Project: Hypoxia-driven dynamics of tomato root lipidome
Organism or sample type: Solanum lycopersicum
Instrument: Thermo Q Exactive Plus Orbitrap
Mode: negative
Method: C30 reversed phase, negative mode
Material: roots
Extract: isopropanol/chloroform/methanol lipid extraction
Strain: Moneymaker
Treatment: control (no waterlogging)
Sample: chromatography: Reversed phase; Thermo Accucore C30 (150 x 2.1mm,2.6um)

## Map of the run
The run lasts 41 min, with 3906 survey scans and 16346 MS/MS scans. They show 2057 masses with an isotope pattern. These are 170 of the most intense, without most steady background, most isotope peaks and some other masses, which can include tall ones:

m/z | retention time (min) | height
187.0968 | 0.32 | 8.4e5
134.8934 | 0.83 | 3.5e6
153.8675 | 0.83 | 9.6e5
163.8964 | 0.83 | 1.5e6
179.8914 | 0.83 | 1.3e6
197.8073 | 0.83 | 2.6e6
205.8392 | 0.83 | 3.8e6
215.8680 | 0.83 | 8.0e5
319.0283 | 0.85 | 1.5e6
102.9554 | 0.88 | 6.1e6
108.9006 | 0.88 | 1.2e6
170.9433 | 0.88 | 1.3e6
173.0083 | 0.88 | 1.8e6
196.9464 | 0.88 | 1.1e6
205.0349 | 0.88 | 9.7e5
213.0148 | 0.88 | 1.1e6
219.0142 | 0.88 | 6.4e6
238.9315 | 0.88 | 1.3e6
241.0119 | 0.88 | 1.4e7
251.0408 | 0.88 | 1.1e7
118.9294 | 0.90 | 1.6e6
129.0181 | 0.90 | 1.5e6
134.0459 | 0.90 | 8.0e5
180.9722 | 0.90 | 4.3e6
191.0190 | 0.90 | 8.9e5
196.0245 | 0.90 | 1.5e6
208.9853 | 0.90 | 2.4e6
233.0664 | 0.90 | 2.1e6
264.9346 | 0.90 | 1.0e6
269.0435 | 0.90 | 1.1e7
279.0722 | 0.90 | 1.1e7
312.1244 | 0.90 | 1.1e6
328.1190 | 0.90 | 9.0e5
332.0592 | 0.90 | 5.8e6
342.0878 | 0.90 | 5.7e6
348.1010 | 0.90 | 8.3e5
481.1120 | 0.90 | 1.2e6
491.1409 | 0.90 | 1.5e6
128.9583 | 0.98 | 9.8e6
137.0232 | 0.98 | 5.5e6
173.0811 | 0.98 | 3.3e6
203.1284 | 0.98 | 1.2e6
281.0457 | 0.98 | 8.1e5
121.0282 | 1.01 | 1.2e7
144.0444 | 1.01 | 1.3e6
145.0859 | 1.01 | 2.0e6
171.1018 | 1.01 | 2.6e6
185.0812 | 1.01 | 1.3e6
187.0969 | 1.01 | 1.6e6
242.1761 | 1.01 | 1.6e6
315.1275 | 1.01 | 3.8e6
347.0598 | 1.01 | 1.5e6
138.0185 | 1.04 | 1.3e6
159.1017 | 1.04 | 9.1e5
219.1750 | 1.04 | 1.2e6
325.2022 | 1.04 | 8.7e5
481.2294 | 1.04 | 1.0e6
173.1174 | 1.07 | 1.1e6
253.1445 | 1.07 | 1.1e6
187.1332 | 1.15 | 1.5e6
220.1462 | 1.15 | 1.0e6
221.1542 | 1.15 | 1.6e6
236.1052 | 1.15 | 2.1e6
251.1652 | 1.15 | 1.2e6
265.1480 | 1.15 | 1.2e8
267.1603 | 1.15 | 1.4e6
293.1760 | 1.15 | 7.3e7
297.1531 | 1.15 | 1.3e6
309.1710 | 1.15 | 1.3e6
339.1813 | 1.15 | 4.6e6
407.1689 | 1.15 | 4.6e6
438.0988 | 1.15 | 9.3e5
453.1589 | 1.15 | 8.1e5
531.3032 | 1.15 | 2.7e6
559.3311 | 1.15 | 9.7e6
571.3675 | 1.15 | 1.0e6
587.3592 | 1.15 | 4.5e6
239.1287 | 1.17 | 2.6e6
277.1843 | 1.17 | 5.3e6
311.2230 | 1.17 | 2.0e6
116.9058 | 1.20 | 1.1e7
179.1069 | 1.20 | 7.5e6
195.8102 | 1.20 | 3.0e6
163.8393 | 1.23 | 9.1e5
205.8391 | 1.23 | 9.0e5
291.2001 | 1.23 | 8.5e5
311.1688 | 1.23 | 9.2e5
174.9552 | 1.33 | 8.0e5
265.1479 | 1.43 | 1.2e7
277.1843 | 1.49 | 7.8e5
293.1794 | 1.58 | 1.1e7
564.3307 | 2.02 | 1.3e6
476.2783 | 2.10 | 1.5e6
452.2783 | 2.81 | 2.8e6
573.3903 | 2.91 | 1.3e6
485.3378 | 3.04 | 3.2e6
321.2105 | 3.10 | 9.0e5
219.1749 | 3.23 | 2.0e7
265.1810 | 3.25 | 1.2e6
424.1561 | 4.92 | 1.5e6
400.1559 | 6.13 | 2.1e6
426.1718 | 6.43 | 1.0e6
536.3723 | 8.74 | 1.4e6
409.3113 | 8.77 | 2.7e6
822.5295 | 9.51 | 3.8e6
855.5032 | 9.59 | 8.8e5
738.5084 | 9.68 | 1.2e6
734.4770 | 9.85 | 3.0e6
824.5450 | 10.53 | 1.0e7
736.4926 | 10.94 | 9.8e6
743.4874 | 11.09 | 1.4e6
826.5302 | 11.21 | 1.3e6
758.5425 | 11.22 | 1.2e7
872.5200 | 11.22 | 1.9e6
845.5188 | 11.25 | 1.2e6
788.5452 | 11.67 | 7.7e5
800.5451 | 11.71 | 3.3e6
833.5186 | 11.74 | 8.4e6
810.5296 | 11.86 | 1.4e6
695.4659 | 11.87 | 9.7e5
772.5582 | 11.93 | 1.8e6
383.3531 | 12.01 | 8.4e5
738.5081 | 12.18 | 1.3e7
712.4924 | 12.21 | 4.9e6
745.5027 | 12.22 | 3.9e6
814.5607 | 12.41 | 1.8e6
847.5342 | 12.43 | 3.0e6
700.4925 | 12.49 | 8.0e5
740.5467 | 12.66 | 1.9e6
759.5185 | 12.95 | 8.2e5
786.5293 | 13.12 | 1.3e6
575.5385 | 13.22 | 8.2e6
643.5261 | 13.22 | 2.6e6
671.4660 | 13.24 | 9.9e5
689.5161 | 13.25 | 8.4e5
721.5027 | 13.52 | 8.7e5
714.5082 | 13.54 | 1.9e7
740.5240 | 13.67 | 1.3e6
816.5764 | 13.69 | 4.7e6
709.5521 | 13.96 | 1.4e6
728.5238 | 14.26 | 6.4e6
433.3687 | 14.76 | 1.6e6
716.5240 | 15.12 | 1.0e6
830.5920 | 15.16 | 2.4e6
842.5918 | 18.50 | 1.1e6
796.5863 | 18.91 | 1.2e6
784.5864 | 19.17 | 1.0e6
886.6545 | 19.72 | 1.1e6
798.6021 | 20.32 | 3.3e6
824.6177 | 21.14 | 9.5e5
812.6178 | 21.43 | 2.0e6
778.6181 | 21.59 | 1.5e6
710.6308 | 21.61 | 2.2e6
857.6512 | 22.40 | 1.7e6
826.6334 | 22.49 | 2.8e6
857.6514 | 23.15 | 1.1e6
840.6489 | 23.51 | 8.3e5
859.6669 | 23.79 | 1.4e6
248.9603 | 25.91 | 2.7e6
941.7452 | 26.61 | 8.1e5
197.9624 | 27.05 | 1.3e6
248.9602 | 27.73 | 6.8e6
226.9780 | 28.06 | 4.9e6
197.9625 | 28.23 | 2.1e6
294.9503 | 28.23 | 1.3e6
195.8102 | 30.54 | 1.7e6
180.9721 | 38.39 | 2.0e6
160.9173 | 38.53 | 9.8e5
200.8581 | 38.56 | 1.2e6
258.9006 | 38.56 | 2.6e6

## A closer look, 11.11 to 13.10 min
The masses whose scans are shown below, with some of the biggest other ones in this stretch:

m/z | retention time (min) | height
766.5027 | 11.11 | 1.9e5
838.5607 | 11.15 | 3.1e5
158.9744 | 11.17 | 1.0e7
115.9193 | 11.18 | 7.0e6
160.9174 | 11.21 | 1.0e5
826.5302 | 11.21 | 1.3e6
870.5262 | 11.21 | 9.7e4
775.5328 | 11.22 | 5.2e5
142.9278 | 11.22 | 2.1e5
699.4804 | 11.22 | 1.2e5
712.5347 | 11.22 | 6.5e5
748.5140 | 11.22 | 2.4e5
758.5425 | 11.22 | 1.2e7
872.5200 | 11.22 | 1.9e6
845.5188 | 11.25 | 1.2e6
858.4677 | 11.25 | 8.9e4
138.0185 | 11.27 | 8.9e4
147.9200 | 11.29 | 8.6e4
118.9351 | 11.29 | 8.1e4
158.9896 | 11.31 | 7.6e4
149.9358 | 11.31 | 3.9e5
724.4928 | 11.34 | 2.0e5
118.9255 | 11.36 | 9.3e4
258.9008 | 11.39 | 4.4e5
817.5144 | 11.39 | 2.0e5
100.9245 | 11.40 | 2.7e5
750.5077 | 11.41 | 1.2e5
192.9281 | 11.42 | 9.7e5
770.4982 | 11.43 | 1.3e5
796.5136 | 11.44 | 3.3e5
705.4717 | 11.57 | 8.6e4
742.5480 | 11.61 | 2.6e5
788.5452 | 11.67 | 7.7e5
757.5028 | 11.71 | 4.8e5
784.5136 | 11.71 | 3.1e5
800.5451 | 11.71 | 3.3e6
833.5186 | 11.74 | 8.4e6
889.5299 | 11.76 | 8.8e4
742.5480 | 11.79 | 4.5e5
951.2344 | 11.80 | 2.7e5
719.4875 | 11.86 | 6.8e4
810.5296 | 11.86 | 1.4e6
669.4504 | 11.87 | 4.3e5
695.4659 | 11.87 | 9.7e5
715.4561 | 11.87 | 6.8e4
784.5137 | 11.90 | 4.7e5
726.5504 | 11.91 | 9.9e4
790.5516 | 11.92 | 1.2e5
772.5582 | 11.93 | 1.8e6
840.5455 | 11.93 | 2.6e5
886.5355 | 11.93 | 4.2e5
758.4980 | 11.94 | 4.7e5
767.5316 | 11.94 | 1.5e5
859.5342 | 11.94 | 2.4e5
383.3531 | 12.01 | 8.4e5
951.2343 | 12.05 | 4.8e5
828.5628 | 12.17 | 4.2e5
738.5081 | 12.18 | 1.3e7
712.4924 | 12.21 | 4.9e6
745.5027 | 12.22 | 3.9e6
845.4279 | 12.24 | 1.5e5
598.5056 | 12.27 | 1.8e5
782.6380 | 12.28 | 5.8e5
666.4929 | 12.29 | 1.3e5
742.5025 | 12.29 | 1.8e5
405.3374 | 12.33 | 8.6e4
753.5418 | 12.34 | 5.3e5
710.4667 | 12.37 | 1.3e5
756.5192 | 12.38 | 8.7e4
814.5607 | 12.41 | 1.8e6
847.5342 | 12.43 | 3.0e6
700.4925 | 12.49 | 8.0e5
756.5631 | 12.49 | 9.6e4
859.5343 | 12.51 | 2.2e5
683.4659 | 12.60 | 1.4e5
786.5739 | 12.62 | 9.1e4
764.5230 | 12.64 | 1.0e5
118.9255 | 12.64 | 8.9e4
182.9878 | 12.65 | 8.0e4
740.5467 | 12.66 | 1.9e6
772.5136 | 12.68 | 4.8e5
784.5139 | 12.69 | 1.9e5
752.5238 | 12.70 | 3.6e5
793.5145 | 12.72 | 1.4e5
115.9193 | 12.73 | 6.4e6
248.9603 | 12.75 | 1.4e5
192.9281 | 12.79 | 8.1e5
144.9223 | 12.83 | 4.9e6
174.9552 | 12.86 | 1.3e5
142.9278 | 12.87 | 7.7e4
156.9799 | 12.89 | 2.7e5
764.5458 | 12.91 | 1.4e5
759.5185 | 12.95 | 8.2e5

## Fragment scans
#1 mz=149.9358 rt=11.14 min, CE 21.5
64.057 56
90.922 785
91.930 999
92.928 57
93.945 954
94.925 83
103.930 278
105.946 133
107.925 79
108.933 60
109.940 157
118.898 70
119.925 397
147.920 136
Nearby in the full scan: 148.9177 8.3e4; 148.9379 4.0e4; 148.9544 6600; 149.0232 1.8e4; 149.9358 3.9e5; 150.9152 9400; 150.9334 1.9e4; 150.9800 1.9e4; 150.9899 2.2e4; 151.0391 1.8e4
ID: Likely inorganic or metal-containing ion.

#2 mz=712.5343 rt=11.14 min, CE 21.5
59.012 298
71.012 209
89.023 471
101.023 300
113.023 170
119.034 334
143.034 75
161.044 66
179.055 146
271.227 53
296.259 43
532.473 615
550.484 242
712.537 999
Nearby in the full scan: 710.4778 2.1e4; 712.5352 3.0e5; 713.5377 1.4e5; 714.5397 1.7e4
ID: Ion formula C40H74NO9-; adduct and structure open.

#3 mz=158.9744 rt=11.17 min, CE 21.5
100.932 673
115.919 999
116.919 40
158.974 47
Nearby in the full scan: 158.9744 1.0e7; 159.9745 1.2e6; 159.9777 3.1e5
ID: Likely inorganic or metal-containing ion.

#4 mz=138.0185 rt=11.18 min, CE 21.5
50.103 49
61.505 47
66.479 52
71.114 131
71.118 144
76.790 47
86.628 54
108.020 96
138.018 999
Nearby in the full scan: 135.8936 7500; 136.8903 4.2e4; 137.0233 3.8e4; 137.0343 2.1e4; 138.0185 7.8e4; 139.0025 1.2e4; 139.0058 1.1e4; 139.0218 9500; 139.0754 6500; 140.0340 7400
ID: Likely inorganic or metal-containing ion. This scan alone may not settle the call.

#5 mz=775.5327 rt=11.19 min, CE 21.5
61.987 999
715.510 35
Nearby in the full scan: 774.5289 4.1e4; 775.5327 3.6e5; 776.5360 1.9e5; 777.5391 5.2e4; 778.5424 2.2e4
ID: Comes out with scan 2, and together they fit one molecule, C40H75NO9, as [M-H]- there and [M+NO3]- here. From this scan alone: Tentative composition C41H77NO10P-. The selected precursor is its M+1 isotope peak.

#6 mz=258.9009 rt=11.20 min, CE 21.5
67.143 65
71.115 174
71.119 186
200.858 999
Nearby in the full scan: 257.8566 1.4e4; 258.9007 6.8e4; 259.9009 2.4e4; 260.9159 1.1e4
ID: Likely inorganic or metal-containing ion. This scan alone may not settle the call.

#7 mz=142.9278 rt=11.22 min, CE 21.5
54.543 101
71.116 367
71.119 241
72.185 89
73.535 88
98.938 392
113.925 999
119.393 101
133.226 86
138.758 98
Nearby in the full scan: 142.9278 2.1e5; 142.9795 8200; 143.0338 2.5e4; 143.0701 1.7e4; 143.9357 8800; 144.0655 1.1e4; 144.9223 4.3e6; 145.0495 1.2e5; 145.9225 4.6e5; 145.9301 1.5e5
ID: Likely inorganic or metal-containing ion. This scan alone may not settle the call.

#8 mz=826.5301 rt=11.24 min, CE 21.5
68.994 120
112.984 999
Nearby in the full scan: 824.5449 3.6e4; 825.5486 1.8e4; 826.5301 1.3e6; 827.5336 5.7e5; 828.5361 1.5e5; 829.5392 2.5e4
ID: Appears at about the same time as scan 2, and the two masses fit one molecule, C40H75NO9, as [M-H]- there and [M+CF3COO]- here. From this scan alone: Ion formula C42H77NNaO13-; adduct and structure open. Another ion of the same compound would help confirm this.

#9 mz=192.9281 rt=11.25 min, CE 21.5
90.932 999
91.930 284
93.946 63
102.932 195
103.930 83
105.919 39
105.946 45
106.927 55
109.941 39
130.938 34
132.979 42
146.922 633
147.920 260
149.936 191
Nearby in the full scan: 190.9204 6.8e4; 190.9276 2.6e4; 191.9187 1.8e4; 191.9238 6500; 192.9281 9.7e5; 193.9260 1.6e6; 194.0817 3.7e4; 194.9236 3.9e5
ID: Likely inorganic or metal-containing ion.

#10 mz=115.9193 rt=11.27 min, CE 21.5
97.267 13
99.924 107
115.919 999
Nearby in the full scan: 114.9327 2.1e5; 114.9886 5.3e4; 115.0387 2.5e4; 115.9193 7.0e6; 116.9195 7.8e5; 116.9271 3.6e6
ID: Likely inorganic or metal-containing ion. This scan alone may not settle the call.

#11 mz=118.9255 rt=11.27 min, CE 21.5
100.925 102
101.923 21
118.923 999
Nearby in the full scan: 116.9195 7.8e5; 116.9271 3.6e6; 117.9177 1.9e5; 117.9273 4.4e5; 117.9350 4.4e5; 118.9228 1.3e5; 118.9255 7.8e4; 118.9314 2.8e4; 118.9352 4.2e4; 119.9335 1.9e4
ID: Likely inorganic or metal-containing ion. This scan alone may not settle the call. The spectrum may be mixed.

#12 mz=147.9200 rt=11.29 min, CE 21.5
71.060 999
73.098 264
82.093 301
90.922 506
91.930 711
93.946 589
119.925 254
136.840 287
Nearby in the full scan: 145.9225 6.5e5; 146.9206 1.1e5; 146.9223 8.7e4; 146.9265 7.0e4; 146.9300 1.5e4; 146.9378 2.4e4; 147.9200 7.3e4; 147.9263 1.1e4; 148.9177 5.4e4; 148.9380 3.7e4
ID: Likely inorganic or metal-containing ion. This scan alone may not settle the call.

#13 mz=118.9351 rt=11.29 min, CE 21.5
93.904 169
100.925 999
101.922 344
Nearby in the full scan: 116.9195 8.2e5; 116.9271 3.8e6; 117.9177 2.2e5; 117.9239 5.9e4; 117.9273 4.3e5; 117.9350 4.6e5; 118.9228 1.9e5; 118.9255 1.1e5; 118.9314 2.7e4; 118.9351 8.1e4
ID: Likely inorganic or metal-containing ion. This scan alone may not settle the call. The spectrum may be mixed.

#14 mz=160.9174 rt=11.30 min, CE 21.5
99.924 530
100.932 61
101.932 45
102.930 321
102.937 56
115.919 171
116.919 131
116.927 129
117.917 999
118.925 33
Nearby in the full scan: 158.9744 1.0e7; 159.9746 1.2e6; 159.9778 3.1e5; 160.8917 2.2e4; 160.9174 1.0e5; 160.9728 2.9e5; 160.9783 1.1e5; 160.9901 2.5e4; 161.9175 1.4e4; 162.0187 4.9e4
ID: Likely inorganic or metal-containing ion. The spectrum may be mixed.

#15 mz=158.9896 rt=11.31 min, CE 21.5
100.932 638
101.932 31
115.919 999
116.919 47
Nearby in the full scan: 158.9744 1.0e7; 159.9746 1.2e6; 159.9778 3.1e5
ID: Likely inorganic or metal-containing ion. The spectrum may be mixed.

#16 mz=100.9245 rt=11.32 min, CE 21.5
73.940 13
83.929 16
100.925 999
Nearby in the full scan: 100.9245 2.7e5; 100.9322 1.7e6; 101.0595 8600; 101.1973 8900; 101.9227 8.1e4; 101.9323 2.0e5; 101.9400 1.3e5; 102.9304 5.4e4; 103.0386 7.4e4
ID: Likely inorganic or metal-containing ion. This scan alone may not settle the call. The spectrum may be mixed.

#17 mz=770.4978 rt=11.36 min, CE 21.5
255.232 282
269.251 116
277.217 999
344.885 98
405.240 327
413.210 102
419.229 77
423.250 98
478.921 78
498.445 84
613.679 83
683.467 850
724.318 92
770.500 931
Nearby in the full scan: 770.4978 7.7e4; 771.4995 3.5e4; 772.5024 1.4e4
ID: Ion formula C41H73NO10P-; adduct and structure open. Class: Glycerophospholipids.
Peaks: m/z 255.232 C16H31O2-; m/z 277.217 C18H29O2-; m/z 405.240 C20H38O6P-; m/z 413.210 C21H34O6P-; m/z 683.467 C38H68O8P- loss of C3H5NO2; m/z 770.500 precursor

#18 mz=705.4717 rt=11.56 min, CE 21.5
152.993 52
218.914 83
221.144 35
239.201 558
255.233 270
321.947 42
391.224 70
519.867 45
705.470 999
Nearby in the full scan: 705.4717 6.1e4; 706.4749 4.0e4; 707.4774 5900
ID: C37H70O10P-; most likely C37H71O10P as [M-H]-. No structure assigned. Class: Glycerophospholipids.
Peaks: m/z 239.201 C15H27O2-; m/z 255.233 C16H31O2-; m/z 391.224 C19H36O6P-; m/z 705.470 precursor

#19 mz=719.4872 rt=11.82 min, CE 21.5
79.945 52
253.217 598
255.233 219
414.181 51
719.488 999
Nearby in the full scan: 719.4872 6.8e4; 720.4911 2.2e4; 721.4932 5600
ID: C38H72O10P-; most likely C38H73O10P as [M-H]-. No structure assigned. Class: Glycerophospholipids.
Peaks: m/z 253.217 C16H29O2-; m/z 255.233 C16H31O2-; m/z 719.488 precursor

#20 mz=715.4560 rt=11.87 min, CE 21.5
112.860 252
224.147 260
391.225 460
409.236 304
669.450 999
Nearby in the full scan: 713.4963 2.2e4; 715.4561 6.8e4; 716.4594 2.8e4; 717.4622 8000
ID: Ion formula C38H68O10P-; adduct and structure open. Class: Glycerophospholipids.
Peaks: m/z 391.225 C19H36O6P-; m/z 409.236 C19H38O7P-; m/z 669.450 C37H66O8P- loss of CH2O2

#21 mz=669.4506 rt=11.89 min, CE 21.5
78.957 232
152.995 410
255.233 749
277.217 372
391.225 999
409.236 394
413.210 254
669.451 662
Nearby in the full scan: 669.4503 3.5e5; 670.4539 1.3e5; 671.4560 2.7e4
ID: [M-H]- of PA 16:0_18:3, C37H67O8P (rule-based lipid annotation).
Peaks: m/z 255.233 C16H31O2-; m/z 277.217 C18H29O2-; m/z 391.225 C19H36O6P-; m/z 409.236 C19H38O7P-; m/z 413.210 C21H34O6P-; m/z 669.451 precursor

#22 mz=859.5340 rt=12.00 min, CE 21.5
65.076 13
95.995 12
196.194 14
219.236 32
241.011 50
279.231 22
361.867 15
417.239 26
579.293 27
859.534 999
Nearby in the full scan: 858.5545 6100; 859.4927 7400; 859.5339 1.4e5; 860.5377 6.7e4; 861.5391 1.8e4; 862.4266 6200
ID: Ion formula C45H80O13P-; adduct and structure open.

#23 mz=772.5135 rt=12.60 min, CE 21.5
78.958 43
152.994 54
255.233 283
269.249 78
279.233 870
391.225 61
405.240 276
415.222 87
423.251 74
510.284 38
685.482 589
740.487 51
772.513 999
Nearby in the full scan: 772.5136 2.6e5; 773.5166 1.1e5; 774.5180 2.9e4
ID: Lipid: PS 17:0_18:2 (C41H76NO10P, [M-H]-). Chain lengths come from the fragments; sn-positions and double-bond positions are open.
Peaks: m/z 255.233 C16H31O2-; m/z 269.249 C17H33O2-; m/z 279.233 C18H31O2-; m/z 391.225 C19H36O6P-; m/z 405.240 C20H38O6P-; m/z 423.251 C20H40O7P-; m/z 510.284 C23H45NO9P-; m/z 685.482 C38H70O8P- loss of C3H5NO2; m/z 740.487 C40H71NO9P- loss of CH4O; m/z 772.513 precursor

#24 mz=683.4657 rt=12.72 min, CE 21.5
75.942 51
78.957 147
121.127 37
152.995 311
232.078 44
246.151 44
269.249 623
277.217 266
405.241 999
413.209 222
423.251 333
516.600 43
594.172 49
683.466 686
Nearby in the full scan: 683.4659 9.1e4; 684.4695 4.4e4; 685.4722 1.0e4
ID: Lipid: PA 17:0_18:3 (C38H69O8P, [M-H]-).
Peaks: m/z 152.995 C3H6O5P-; m/z 269.249 C17H33O2-; m/z 277.217 C18H29O2-; m/z 405.241 C20H38O6P-; m/z 413.209 C21H34O6P-; m/z 423.251 C20H40O7P-; m/z 683.466 precursor

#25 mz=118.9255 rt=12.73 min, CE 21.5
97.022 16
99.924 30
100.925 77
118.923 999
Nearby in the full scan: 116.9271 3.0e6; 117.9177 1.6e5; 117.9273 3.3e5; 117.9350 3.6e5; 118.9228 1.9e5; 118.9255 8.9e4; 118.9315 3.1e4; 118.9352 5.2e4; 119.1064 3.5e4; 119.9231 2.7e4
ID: Likely inorganic or metal-containing ion. This scan alone may not settle the call. The spectrum may be mixed.

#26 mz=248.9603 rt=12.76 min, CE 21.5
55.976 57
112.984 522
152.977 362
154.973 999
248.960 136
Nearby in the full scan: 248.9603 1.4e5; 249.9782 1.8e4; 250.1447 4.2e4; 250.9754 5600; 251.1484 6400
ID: Likely inorganic or metal-containing ion.

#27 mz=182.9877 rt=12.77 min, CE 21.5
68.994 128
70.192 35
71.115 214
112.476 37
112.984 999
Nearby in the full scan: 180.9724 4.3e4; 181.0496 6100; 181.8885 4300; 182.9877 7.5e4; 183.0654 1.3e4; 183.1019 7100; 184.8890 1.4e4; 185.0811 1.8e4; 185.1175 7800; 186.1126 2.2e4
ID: Likely inorganic or metal-containing ion. This scan alone may not settle the call.

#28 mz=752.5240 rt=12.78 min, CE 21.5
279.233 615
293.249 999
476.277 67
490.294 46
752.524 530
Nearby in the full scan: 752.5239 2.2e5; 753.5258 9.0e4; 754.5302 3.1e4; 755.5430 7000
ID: Lipid: PE 18:2_19:2 (C42H76NO8P, [M-H]-).
Peaks: m/z 279.233 C18H31O2-; m/z 293.249 C19H33O2-; m/z 476.277 C23H43NO7P-; m/z 490.294 C24H45NO7P-; m/z 752.524 precursor

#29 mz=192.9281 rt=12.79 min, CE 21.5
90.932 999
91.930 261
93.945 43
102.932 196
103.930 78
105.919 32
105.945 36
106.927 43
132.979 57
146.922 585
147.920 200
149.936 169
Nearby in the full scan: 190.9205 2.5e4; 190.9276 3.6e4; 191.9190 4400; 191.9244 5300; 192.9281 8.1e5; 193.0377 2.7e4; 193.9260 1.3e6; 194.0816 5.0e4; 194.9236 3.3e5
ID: Likely inorganic or metal-containing ion.

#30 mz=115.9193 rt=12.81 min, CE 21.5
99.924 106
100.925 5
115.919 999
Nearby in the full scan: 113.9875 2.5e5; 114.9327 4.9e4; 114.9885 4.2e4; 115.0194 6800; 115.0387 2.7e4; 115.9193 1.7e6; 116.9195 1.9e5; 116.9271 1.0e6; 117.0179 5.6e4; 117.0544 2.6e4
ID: Likely inorganic or metal-containing ion. This scan alone may not settle the call.

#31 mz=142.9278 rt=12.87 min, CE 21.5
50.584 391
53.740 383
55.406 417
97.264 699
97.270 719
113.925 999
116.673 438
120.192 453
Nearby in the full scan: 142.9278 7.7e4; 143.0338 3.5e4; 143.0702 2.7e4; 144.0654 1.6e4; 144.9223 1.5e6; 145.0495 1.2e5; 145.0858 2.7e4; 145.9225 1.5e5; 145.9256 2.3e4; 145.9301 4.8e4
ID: Likely inorganic or metal-containing ion. This scan alone may not settle the call.

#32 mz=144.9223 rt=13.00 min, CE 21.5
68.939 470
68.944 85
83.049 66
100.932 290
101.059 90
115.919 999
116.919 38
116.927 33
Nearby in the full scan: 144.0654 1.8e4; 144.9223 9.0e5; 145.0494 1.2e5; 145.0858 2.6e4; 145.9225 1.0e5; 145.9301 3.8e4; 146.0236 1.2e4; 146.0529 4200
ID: Likely inorganic or metal-containing ion.

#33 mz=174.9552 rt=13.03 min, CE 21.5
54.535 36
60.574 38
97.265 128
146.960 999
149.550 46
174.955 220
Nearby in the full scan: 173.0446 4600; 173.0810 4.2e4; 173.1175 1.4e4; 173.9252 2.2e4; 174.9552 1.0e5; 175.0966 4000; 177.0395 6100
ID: Likely inorganic or metal-containing ion. This scan alone may not settle the call.

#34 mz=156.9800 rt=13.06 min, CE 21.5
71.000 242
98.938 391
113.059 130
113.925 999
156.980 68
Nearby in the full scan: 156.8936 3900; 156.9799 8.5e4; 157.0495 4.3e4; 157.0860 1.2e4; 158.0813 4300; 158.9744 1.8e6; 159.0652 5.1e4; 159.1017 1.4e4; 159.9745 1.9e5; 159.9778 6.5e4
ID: Likely inorganic or metal-containing ion.

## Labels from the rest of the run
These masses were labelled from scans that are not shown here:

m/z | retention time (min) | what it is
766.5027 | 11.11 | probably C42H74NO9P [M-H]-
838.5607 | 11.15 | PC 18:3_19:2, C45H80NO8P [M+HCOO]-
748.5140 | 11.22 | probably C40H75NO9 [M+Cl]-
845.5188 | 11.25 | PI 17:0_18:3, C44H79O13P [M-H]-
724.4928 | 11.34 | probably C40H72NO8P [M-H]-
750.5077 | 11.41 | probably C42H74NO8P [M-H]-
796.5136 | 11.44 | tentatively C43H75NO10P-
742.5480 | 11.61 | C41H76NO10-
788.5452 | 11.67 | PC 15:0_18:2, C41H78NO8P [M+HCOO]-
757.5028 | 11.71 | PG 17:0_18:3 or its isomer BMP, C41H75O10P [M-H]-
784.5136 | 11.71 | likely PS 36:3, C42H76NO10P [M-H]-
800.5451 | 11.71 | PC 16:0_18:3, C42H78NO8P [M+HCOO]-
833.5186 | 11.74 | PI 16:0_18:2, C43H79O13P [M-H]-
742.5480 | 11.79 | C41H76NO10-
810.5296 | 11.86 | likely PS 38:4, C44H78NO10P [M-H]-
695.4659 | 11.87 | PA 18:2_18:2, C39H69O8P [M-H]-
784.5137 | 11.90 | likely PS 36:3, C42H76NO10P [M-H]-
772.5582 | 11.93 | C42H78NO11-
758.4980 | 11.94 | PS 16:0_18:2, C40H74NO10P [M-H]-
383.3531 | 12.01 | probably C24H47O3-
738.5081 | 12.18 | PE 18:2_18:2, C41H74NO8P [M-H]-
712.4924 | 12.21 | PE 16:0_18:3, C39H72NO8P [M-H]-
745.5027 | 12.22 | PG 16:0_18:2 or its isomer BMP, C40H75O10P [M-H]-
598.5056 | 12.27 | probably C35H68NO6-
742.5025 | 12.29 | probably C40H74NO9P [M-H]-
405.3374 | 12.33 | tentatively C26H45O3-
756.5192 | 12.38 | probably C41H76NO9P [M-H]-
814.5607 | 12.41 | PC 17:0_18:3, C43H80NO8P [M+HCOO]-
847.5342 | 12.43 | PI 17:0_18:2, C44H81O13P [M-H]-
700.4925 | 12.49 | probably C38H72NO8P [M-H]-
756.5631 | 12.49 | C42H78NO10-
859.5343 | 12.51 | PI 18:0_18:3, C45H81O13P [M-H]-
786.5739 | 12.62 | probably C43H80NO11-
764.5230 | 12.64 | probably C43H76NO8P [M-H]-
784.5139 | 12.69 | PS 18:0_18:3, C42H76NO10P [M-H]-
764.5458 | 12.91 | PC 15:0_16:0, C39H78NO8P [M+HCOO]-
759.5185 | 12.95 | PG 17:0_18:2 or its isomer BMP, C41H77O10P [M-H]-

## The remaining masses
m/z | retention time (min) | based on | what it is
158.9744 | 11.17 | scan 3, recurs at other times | probably an inorganic or metal-containing ion (perhaps background, or a peak's tail)
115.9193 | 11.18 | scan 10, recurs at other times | probably an inorganic or metal-containing ion (perhaps background, or a peak's tail)
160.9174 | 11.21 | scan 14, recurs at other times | probably an inorganic or metal-containing ion (perhaps background, or a peak's tail)
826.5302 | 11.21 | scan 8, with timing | probably C42H77NNaO13-, though it may just be [M+CF3COO]- of the molecule that gives 748.5140 (C40H75NO9)
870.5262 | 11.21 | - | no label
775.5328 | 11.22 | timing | probably [M+NO3]- of the molecule that gives 748.5140 (C40H75NO9)
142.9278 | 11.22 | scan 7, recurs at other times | probably an inorganic or metal-containing ion (perhaps background, or a peak's tail)
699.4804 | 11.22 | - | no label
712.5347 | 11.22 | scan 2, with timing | probably [M-H]- of the molecule that gives 748.5140 (C40H75NO9)
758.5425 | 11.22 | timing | probably [M+HCOO]- of the molecule that gives 748.5140 (C40H75NO9)
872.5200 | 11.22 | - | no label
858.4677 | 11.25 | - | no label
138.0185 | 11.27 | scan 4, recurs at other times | probably an inorganic or metal-containing ion (perhaps background, or a peak's tail)
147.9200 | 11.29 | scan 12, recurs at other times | probably an inorganic or metal-containing ion (perhaps background, or a peak's tail)
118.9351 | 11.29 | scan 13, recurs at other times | probably an inorganic or metal-containing ion (perhaps background, or a peak's tail)
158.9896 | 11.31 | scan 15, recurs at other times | probably an inorganic or metal-containing ion (perhaps background, or a peak's tail)
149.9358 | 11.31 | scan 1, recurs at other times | probably an inorganic or metal-containing ion (perhaps background, or a peak's tail)
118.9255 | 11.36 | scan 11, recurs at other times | probably an inorganic or metal-containing ion (perhaps background, or a peak's tail)
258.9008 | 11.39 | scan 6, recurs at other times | probably an inorganic or metal-containing ion (perhaps background, or a peak's tail)
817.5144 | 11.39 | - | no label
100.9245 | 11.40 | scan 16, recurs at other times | probably an inorganic or metal-containing ion (perhaps background, or a peak's tail)
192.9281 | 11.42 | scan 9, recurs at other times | probably an inorganic or metal-containing ion (perhaps background, or a peak's tail)
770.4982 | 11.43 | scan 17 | C41H73NO10P-
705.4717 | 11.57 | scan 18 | probably C37H71O10P [M-H]-
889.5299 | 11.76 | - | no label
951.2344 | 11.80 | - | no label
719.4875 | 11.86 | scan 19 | probably C38H73O10P [M-H]-
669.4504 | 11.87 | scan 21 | PA 16:0_18:3, C37H67O8P [M-H]-
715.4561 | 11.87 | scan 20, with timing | probably [M+HCOO]- of the molecule that gives 669.4504 (PA 16:0_18:3)
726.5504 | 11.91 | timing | probably [M-H]- of the molecule that gives 772.5582 (C41H77NO9)
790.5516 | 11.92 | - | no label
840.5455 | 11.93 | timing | probably [M+HCOO+HCOONa]- of the molecule that gives 772.5582 (C41H77NO9)
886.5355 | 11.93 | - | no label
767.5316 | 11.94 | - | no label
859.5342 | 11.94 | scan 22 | probably C45H80O13P-
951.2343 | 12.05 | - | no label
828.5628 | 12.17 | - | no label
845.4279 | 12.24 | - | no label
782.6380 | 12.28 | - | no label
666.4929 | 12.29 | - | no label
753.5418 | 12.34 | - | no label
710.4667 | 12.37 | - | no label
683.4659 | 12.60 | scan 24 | PA 17:0_18:3, C38H69O8P [M-H]-
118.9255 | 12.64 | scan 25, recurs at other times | probably an inorganic or metal-containing ion (perhaps background, or a peak's tail)
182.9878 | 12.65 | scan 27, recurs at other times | probably an inorganic or metal-containing ion (perhaps background, or a peak's tail)
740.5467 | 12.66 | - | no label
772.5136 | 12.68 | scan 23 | PS 17:0_18:2, C41H76NO10P [M-H]-
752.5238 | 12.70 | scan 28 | PE 18:2_19:2, C42H76NO8P [M-H]-
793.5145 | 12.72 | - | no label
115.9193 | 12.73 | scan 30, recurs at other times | probably an inorganic or metal-containing ion (perhaps background, or a peak's tail)
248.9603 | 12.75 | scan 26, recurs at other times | probably an inorganic or metal-containing ion (perhaps background, or a peak's tail)
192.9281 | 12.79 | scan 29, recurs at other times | probably an inorganic or metal-containing ion (perhaps background, or a peak's tail)
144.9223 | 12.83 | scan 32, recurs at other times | probably an inorganic or metal-containing ion (perhaps background, or a peak's tail)
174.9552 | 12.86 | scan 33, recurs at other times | probably an inorganic or metal-containing ion (perhaps background, or a peak's tail)
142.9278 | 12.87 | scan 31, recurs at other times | probably an inorganic or metal-containing ion (perhaps background, or a peak's tail)
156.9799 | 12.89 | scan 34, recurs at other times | probably an inorganic or metal-containing ion (perhaps background, or a peak's tail)

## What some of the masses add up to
- At 11.22 min, 4 masses probably come from one molecule, C40H75NO9: 748.5140 [M+Cl]-, 712.5347 [M-H]-, 758.5425 [M+HCOO]- and 775.5328 [M+NO3]-.
- At 11.87 min, 2 masses probably come from one molecule, PA 16:0_18:3 (C37H67O8P): 669.4504 [M-H]- and 715.4561 [M+HCOO]-.
- At 11.93 min, 3 masses probably come from one molecule, C41H77NO9: 772.5582 [M+HCOO]-, 726.5504 [M-H]- and 840.5455 [M+HCOO+HCOONa]-.